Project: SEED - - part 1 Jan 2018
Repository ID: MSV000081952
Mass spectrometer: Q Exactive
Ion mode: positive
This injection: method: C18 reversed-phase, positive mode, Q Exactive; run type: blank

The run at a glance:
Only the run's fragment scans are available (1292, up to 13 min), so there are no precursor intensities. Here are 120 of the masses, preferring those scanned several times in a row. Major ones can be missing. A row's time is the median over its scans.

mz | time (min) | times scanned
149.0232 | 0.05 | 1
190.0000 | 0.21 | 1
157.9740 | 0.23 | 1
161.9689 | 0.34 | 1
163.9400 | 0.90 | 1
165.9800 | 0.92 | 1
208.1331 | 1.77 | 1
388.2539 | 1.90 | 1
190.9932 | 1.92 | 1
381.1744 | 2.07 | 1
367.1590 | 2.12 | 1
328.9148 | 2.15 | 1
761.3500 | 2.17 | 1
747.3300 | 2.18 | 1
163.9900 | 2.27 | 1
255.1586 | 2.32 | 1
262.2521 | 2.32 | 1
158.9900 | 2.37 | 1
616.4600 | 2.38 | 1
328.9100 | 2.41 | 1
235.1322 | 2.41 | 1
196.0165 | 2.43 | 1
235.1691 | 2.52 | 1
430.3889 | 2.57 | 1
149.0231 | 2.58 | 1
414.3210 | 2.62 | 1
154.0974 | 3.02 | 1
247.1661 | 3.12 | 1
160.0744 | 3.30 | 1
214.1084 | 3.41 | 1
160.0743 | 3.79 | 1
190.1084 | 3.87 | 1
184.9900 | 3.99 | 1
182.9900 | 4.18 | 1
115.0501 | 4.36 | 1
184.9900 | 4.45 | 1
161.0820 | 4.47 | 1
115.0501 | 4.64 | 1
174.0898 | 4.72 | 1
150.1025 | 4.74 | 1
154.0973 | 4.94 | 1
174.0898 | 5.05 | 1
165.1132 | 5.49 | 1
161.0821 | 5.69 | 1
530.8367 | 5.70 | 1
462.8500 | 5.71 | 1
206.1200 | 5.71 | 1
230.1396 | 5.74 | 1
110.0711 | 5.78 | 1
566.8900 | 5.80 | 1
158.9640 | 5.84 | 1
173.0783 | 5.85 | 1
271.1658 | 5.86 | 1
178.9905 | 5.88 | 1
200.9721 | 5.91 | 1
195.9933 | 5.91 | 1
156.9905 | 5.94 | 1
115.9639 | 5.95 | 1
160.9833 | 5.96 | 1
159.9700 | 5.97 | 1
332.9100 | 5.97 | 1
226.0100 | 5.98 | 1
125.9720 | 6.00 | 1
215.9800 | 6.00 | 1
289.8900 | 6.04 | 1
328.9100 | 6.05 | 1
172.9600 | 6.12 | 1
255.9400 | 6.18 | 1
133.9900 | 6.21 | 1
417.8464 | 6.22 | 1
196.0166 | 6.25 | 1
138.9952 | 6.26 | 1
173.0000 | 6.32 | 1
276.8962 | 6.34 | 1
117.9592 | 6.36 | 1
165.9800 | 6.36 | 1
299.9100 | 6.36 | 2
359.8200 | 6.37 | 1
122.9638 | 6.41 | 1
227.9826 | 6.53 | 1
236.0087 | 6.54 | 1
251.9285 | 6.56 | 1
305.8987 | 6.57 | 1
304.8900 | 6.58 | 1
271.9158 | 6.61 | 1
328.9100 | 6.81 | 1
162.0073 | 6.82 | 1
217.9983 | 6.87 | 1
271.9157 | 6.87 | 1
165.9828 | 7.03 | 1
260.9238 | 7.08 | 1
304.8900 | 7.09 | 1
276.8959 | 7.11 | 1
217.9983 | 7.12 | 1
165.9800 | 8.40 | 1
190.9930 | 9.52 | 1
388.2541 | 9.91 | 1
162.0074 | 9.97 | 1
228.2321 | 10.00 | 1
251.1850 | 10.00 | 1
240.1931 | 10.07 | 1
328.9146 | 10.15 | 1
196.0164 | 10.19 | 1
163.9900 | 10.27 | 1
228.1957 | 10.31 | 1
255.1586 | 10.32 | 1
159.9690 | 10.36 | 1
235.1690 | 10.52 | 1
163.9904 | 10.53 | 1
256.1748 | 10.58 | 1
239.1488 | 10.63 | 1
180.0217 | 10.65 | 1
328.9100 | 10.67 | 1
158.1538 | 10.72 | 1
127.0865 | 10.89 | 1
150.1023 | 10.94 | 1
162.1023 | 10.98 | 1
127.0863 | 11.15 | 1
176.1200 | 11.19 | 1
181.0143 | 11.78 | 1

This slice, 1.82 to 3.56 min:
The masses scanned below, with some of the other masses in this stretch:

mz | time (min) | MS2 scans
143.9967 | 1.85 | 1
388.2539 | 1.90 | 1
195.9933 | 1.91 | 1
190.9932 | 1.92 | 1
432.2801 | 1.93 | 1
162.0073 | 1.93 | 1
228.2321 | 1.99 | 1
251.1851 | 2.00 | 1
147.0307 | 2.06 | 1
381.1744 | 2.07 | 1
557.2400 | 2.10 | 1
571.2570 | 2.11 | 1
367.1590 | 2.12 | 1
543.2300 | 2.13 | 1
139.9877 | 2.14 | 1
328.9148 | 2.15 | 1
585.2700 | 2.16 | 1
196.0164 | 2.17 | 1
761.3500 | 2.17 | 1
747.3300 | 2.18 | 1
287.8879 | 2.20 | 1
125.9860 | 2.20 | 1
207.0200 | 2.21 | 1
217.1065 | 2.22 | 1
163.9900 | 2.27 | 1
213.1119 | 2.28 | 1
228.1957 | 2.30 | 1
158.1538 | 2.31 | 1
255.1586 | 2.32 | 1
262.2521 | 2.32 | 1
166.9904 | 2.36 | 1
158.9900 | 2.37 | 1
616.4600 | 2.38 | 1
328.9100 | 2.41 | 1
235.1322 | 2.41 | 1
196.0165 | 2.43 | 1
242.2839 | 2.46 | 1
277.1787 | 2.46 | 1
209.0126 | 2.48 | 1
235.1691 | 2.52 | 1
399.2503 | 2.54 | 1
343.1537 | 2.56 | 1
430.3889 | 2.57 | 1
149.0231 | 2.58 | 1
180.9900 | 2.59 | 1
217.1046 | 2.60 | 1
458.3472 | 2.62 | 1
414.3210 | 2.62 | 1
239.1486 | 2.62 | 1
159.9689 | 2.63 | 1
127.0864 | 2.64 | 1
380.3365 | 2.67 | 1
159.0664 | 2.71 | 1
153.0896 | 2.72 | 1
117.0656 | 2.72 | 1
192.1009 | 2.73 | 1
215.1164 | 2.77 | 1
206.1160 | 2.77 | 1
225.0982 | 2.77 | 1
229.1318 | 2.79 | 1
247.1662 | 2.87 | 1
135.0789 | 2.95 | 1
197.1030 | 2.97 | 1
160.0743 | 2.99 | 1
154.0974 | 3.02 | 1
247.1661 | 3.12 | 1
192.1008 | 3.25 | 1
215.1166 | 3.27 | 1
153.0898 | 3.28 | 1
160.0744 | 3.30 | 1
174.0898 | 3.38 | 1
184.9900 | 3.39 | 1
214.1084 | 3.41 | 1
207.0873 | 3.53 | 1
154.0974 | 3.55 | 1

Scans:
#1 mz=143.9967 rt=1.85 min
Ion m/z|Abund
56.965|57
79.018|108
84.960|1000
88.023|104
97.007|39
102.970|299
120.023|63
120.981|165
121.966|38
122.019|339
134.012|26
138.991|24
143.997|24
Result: Likely inorganic or metal-containing ion. Estimated probability 0.80.

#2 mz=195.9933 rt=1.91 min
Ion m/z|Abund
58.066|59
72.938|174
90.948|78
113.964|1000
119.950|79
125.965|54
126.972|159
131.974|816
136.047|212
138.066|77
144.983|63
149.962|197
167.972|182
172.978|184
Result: Likely inorganic or metal-containing ion. Estimated probability 0.80.

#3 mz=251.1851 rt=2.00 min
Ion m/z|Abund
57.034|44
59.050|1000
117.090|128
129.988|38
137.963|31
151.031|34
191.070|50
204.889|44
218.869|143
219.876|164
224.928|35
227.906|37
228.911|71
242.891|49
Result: Tentatively Tetrapropylene glycol, CC(O)COC(C)COC(C)COC(C)CO (C12H26O5, [M+H]+). Estimated probability 0.59.
Chance of each structure for C12H26O5 [M+H]+: Tetrapropylene glycol, CC(O)COC(C)COC(C)COC(C)CO (0.59) | CC(O)COC(C)COCC(C)OCC(C)O (0.05) | not listed (0.36)
Peak formulas, by exact mass: m/z 117.090 C6H13O2+ | m/z 59.050 C3H7O+ | m/z 57.034 C3H5O+

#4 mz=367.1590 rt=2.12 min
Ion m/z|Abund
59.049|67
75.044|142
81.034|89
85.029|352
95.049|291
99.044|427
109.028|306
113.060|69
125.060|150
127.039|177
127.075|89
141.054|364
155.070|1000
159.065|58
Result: Best ion formula, uncertain: C15H27O10+. Estimated probability 0.88.
Peak formulas, by exact mass: m/z 159.065 C7H11O4+ | m/z 155.070 C8H11O3+ | m/z 141.054 C7H9O3+ | m/z 127.075 C7H11O2+ | m/z 127.039 C6H7O3+ | m/z 125.060 C7H9O2+ | m/z 113.060 C6H9O2+ | m/z 109.028 C6H5O2+ | m/z 99.044 C5H7O2+ | m/z 95.049 C6H7O+ | m/z 85.029 C4H5O2+ | m/z 81.034 C5H5O+ | m/z 75.044 C3H7O2+ | m/z 59.049 C3H7O+

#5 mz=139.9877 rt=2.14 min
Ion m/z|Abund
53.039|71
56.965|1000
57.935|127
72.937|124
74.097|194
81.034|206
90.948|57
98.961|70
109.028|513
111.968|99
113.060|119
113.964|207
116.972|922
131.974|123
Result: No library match. No formula scored well.

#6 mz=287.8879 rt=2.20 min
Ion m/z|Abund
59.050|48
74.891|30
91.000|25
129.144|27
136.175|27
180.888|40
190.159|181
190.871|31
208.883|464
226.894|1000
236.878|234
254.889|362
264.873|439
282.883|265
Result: Likely inorganic or metal-containing ion. Estimated probability 0.80.

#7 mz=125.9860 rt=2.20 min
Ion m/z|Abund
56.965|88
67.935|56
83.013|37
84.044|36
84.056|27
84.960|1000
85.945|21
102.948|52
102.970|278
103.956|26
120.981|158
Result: Probably not a sample metabolite as such: calcium adduct ion, CaC3H4NO2+. Estimated probability 0.89.

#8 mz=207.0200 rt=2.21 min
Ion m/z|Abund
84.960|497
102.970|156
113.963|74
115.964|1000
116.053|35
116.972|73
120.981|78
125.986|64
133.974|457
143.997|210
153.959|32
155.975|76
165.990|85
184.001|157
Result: Likely inorganic or metal-containing ion. Estimated probability 0.80.

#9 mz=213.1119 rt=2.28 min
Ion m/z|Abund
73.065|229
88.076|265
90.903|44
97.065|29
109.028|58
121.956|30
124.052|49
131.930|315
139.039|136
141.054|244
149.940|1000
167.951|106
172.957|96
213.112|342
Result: Best ion formula, uncertain: C11H17O4+. The call may need more than this one scan. Some main peaks are unassigned, so the spectrum may be mixed.

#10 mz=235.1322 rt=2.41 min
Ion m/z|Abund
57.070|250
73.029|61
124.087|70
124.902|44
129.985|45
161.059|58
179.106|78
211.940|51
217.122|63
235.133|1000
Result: Best ion formula, uncertain: C14H19O3+. Estimated probability 0.65.
Peak formulas, by exact mass: m/z 235.133 precursor | m/z 217.122 C14H17O2+ (loss of H2O) | m/z 179.106 C11H15O2+ (loss of C3H4O) | m/z 161.059 C10H9O2+ (loss of C4H10O) | m/z 73.029 C3H5O2+ | m/z 57.070 C4H9+

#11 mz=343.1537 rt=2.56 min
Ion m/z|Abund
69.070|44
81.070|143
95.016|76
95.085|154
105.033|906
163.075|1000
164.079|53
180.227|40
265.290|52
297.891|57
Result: Likely Di(propylene glycol) dibenzoate, CC(COCC(C)OC(=O)c1ccccc1)OC(=O)c1ccccc1 or a close isomer (C20H22O5, [M+H]+). Estimated probability 0.81.
Chance of each structure for C20H22O5 [M+H]+: Di(propylene glycol) dibenzoate, CC(COCC(C)OC(=O)c1ccccc1)OC(=O)c1ccccc1 (0.30) | 2-(2-benzoyloxypropoxy)propyl benzoate, CC(COC(=O)c1ccccc1)OCC(C)OC(=O)c1ccccc1 (0.11) | 3-(3-benzoyloxypropoxy)propyl benzoate, O=C(OCCCOCCCOC(=O)c1ccccc1)c1ccccc1 (0.10) | 2-(1-benzoyloxypropan-2-yloxy)propyl benzoate, CC(COC(=O)c1ccccc1)OC(C)COC(=O)c1ccccc1 (0.09) | not listed (0.40)
Peak formulas, by exact mass: m/z 163.075 C10H11O2+ | m/z 105.033 C7H5O+ | m/z 95.085 C7H11+ | m/z 81.070 C6H9+ | m/z 69.070 C5H9+

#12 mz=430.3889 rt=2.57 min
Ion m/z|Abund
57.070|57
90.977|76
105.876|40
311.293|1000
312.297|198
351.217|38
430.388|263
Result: Best ion formula, uncertain: C25H52NO4+. Estimated probability 0.87.
Chance of each structure for C25H52NO4 [M]+: bis(2-hydroxyethyl)-methyl-(2-octadecanoyloxyethyl)azanium, CCCCCCCCCCCCCCCCCC(=O)OCC[N+](C)(CCO)CCO (0.45) | not listed (0.55)
Peak formulas, by exact mass: m/z 430.388 precursor | m/z 311.293 C20H39O2+ | m/z 57.070 C4H9+

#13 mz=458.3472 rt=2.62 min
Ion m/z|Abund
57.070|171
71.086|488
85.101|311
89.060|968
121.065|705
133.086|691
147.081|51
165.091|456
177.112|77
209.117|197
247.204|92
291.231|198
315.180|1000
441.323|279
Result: Likely formula C25H44O6 ([M+NH4]+, ion C25H48NO6+). Estimated probability 0.98.
Chance of each structure for C25H44O6 [M+NH4]+: CCCCCCC(C)(C)c1ccc(OCCOCCOCCOCCOCCO)cc1 (0.28) | CCCCCCCCCc1ccc(OCCOCCOCCOCCOCCO)cc1 (0.14) | not listed (0.58)
Peak formulas, by exact mass: m/z 441.323 C25H45O6+ (loss of NH3) | m/z 315.180 C16H27O6+ | m/z 247.204 C17H27O+ | m/z 209.117 C12H17O3+ | m/z 165.091 C10H13O2+ | m/z 147.081 C10H11O+ | m/z 121.065 C8H9O+ | m/z 85.101 C6H13+ | m/z 71.086 C5H11+ | m/z 57.070 C4H9+

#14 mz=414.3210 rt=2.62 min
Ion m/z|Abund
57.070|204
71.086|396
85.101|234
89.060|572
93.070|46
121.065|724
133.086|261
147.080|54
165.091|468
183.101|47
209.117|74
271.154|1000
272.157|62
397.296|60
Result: [M+NH4]+ of C23H40O5; a weak lead is nonoxynol 4, CCCCCCCCCc1ccc(OCCOCCOCCOCCO)cc1 or something close to it. Estimated probability 0.51.
Peak formulas, by exact mass: m/z 397.296 C23H41O5+ (loss of NH3) | m/z 271.154 C14H23O5+ | m/z 209.117 C12H17O3+ | m/z 183.101 C10H15O3+ | m/z 165.091 C10H13O2+ | m/z 147.080 C10H11O+ | m/z 121.065 C8H9O+ | m/z 93.070 C7H9+ | m/z 85.101 C6H13+ | m/z 71.086 C5H11+ | m/z 57.070 C4H9+

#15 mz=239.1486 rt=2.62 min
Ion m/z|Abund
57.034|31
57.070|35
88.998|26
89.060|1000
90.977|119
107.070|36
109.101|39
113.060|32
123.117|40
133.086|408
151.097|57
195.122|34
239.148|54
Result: Likely pentaethylene glycol, OCCOCCOCCOCCOCCO or a close isomer (C10H22O6, [M+H]+). Estimated probability 0.82.
Chance of each structure for C10H22O6 [M+H]+: pentaethylene glycol, OCCOCCOCCOCCOCCO (0.44) | not listed (0.56)
Peak formulas, by exact mass: m/z 239.148 precursor | m/z 151.097 C6H15O4+ (loss of C4H8O2) | m/z 133.086 C6H13O3+ | m/z 123.117 C9H15+ | m/z 89.060 C4H9O2+

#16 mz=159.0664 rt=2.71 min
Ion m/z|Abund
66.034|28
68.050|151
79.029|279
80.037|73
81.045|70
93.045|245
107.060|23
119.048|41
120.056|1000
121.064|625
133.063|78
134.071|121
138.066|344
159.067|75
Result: Best ion formula, uncertain: C8H7N4+. Estimated probability 0.58.
Peak formulas, by exact mass: m/z 159.067 precursor | m/z 120.056 C6H6N3+ (loss of C2HN) | m/z 93.045 C5H5N2+ (loss of C3H2N2) | m/z 81.045 C4H5N2+ (loss of C4H2N2) | m/z 79.029 C4H3N2+ (loss of C4H4N2)

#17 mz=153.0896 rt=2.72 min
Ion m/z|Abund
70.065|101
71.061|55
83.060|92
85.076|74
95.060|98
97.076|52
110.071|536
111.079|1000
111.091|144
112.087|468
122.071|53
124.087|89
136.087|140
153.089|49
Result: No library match. No formula scored well. Mass differences fit C2H2O to 111.079.

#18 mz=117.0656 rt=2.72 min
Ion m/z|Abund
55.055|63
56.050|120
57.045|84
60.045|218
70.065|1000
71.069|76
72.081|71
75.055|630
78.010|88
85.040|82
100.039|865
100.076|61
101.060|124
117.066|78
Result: Likely formula C4H8N2O2 ([M+H]+, ion C4H9N2O2+). Estimated probability 0.88.
Chance of each structure for C4H8N2O2 [M+H]+: CC(=O)NNC(C)=O (0.11) | N-Acetylglycinamide, CC(=O)NCC(N)=O (0.04) | not listed (0.85)
Peak formulas, by exact mass: m/z 117.066 precursor | m/z 100.039 C4H6NO2+ (loss of NH3) | m/z 85.040 C3H5N2O+ (loss of CH4O) | m/z 75.055 C2H7N2O+ (loss of C2H2O) | m/z 60.045 C2H6NO+ (loss of C2H3NO) | m/z 57.045 C2H5N2+ (loss of C2H4O2) | m/z 56.050 C3H6N+ (loss of CH3NO2)

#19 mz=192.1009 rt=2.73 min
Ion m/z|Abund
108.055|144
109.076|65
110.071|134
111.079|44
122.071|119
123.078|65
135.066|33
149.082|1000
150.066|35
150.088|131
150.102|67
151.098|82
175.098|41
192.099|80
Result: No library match. Ranked ion formulas (unconfirmed): C11H14NO2+, score 0.32.

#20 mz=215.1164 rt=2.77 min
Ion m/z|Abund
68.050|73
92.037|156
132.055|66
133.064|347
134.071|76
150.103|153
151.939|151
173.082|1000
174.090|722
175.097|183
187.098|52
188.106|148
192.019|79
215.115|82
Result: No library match. Ranked ion formulas (unconfirmed): C13H15N2O+, score 0.24. Mass differences fit HCN to 188.106.

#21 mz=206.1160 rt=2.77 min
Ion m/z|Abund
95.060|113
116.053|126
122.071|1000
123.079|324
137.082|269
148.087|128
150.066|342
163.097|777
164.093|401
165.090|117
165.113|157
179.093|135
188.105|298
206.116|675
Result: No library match. No formula scored well. Mass differences fit H2O to 188.105.

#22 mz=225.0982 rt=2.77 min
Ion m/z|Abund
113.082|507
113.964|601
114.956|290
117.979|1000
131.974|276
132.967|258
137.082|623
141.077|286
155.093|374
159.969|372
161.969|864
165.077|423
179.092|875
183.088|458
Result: Best ion formula, uncertain: C9H13N4O3+. Some main peaks are unassigned, so the spectrum may be mixed.

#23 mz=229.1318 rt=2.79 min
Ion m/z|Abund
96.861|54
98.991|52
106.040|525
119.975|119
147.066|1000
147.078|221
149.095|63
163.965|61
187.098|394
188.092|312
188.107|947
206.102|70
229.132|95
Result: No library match. Ranked ion formulas (unconfirmed): C14H17N2O+, score 0.42.

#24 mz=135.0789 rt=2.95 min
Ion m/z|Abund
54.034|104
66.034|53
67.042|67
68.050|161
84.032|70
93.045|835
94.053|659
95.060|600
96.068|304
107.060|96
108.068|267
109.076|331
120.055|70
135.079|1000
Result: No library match. No formula scored well. Mass differences fit HCN to 108.068.

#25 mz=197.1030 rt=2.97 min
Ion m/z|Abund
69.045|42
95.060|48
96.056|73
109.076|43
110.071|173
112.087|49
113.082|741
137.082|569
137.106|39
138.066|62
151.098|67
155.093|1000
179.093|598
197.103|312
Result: Likely formula C8H12N4O2 ([M+H]+, ion C8H13N4O2+). Estimated probability 0.87.
Peak formulas, by exact mass: m/z 197.103 precursor | m/z 179.093 C8H11N4O+ (loss of H2O) | m/z 155.093 C6H11N4O+ (loss of C2H2O) | m/z 151.098 C7H11N4+ (loss of CH2O2) | m/z 138.066 C6H8N3O+ (loss of C2H5NO) | m/z 137.082 C6H9N4+ (loss of C2H4O2) | m/z 113.082 C4H9N4+ (loss of C4H4O2) | m/z 112.087 C5H10N3+ (loss of C3H3NO2) | m/z 110.071 C5H8N3+ (loss of C3H5NO2) | m/z 109.076 C6H9N2+ (loss of C2H4N2O2) | m/z 96.056 C4H6N3+ | m/z 95.060 C5H7N2+ | m/z 69.045 C3H5N2+

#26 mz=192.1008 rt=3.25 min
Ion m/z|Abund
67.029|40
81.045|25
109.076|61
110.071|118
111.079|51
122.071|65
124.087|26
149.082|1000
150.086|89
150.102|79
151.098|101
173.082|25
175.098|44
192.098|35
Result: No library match. Ranked ion formulas (unconfirmed): C11H14NO2+, score 0.26.

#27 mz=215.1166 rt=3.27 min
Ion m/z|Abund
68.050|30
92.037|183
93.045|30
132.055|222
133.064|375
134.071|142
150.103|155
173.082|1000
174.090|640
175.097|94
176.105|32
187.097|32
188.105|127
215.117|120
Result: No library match. Ranked ion formulas (unconfirmed): C13H15N2O+, score 0.61. Top candidate: [M+H]+ of C13H14N2O. If C13H15N2O+: assigned product ions: 188.105 C12H14NO+, 174.090 C11H12NO+, 133.064 C9H9O+. Mass differences fit HCN to 188.105.

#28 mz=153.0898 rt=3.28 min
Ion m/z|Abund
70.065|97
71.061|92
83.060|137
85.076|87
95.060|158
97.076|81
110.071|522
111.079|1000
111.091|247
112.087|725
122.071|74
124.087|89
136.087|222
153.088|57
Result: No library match. Ranked ion formulas (unconfirmed): C9H13O2+, score 0.76. Mass differences fit C2H2O to 111.079.

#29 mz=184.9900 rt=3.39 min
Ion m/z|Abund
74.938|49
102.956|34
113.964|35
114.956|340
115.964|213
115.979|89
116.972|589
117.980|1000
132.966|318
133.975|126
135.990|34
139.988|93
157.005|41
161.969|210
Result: Likely inorganic or metal-containing ion. Estimated probability 0.80.

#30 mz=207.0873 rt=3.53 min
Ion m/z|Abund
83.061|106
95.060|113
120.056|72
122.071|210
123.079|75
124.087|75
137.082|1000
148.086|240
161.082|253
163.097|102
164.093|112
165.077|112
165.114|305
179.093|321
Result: Best ion formula, uncertain: C9H11N4O2+. Estimated probability 0.81.
Peak formulas, by exact mass: m/z 179.093 C8H11N4O+ (loss of CO) | m/z 165.077 C7H9N4O+ (loss of C2H2O) | m/z 163.097 C8H11N4+ (loss of CO2) | m/z 161.082 C8H9N4+ (loss of CH2O2) | m/z 148.086 C8H10N3+ (loss of CHNO2) | m/z 137.082 C6H9N4+ (loss of C3H2O2) | m/z 124.087 C6H10N3+ (loss of C3HNO2) | m/z 122.071 C6H8N3+ (loss of C3H3NO2) | m/z 120.056 C6H6N3+ (loss of C3H5NO2) | m/z 95.060 C5H7N2+ | m/z 83.061 C4H7N2+

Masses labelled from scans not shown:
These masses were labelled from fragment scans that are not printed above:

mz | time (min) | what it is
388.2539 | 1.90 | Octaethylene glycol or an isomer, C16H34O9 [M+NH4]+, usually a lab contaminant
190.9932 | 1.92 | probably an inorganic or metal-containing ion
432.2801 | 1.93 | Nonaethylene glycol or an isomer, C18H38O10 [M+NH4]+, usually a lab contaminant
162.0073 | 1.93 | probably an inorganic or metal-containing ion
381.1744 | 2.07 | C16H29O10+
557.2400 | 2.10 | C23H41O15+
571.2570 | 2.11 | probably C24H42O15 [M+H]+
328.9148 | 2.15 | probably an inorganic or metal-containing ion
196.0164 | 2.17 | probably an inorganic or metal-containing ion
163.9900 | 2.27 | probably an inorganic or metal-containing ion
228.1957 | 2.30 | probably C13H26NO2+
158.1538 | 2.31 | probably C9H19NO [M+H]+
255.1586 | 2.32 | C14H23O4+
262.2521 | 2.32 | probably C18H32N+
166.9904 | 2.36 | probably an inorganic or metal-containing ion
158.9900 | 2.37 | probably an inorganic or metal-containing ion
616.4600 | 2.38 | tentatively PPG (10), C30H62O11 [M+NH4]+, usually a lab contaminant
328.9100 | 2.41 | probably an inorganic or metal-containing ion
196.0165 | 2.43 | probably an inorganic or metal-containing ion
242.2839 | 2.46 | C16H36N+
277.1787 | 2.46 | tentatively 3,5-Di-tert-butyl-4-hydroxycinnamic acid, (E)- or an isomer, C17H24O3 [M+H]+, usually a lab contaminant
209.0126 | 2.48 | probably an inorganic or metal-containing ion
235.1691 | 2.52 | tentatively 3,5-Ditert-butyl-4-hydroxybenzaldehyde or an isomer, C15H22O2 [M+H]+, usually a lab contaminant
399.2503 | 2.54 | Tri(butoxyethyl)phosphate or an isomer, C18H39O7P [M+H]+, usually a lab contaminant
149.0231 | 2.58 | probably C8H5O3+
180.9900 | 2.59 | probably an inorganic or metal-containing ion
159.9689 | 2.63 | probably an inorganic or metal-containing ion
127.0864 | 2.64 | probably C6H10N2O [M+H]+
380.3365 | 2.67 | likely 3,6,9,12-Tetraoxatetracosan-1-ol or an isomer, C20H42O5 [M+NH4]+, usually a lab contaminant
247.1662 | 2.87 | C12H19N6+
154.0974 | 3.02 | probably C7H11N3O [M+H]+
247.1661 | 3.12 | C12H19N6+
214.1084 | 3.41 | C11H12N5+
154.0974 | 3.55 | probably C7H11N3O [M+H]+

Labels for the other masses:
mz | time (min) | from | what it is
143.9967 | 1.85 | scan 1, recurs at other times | probably an inorganic or metal-containing ion (perhaps background, or a peak's tail)
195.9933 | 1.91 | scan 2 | probably an inorganic or metal-containing ion
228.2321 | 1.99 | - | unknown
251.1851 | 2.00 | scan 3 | tentatively Tetrapropylene glycol, C12H26O5 [M+H]+, usually a lab contaminant
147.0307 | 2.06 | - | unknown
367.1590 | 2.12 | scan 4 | tentatively C15H27O10+
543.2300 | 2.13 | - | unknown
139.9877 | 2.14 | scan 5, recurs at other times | unknown (perhaps background, or a peak's tail)
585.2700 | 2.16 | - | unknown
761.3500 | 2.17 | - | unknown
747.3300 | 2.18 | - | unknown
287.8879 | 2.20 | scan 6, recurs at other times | probably an inorganic or metal-containing ion (perhaps background, or a peak's tail)
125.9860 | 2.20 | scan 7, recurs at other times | probably a calcium adduct ion (perhaps background, or a peak's tail)
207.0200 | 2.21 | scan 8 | probably an inorganic or metal-containing ion
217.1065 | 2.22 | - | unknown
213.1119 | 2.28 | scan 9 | tentatively C11H17O4+ (the spectrum may be mixed)
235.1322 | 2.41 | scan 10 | tentatively C14H19O3+
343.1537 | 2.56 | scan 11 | likely Di(propylene glycol) dibenzoate or an isomer, C20H22O5 [M+H]+, usually a lab contaminant
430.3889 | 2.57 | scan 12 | tentatively C25H52NO4+
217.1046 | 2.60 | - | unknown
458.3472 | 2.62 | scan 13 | probably C25H44O6 [M+NH4]+
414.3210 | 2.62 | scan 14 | tentatively nonoxynol 4 or an isomer, C23H40O5 [M+NH4]+, usually a lab contaminant
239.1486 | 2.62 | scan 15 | likely pentaethylene glycol or an isomer, C10H22O6 [M+H]+, usually a lab contaminant
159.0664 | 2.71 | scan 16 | tentatively C8H7N4+
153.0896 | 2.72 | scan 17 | unknown
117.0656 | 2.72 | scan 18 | probably C4H8N2O2 [M+H]+
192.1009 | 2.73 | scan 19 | unknown
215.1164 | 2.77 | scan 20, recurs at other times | unknown (perhaps background, or a peak's tail)
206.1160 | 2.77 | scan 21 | unknown
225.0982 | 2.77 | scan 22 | tentatively C9H13N4O3+ (the spectrum may be mixed)
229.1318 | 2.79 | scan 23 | unknown
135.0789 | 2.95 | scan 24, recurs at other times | unknown (perhaps background, or a peak's tail)
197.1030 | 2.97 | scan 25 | probably C8H12N4O2 [M+H]+
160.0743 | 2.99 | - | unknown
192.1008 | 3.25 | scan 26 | unknown
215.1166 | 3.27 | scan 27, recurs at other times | unknown (perhaps background, or a peak's tail)
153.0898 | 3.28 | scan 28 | unknown
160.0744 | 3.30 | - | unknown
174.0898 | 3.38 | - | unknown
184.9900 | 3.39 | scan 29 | probably an inorganic or metal-containing ion
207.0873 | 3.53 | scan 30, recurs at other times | tentatively C9H11N4O2+ (perhaps background, or a peak's tail)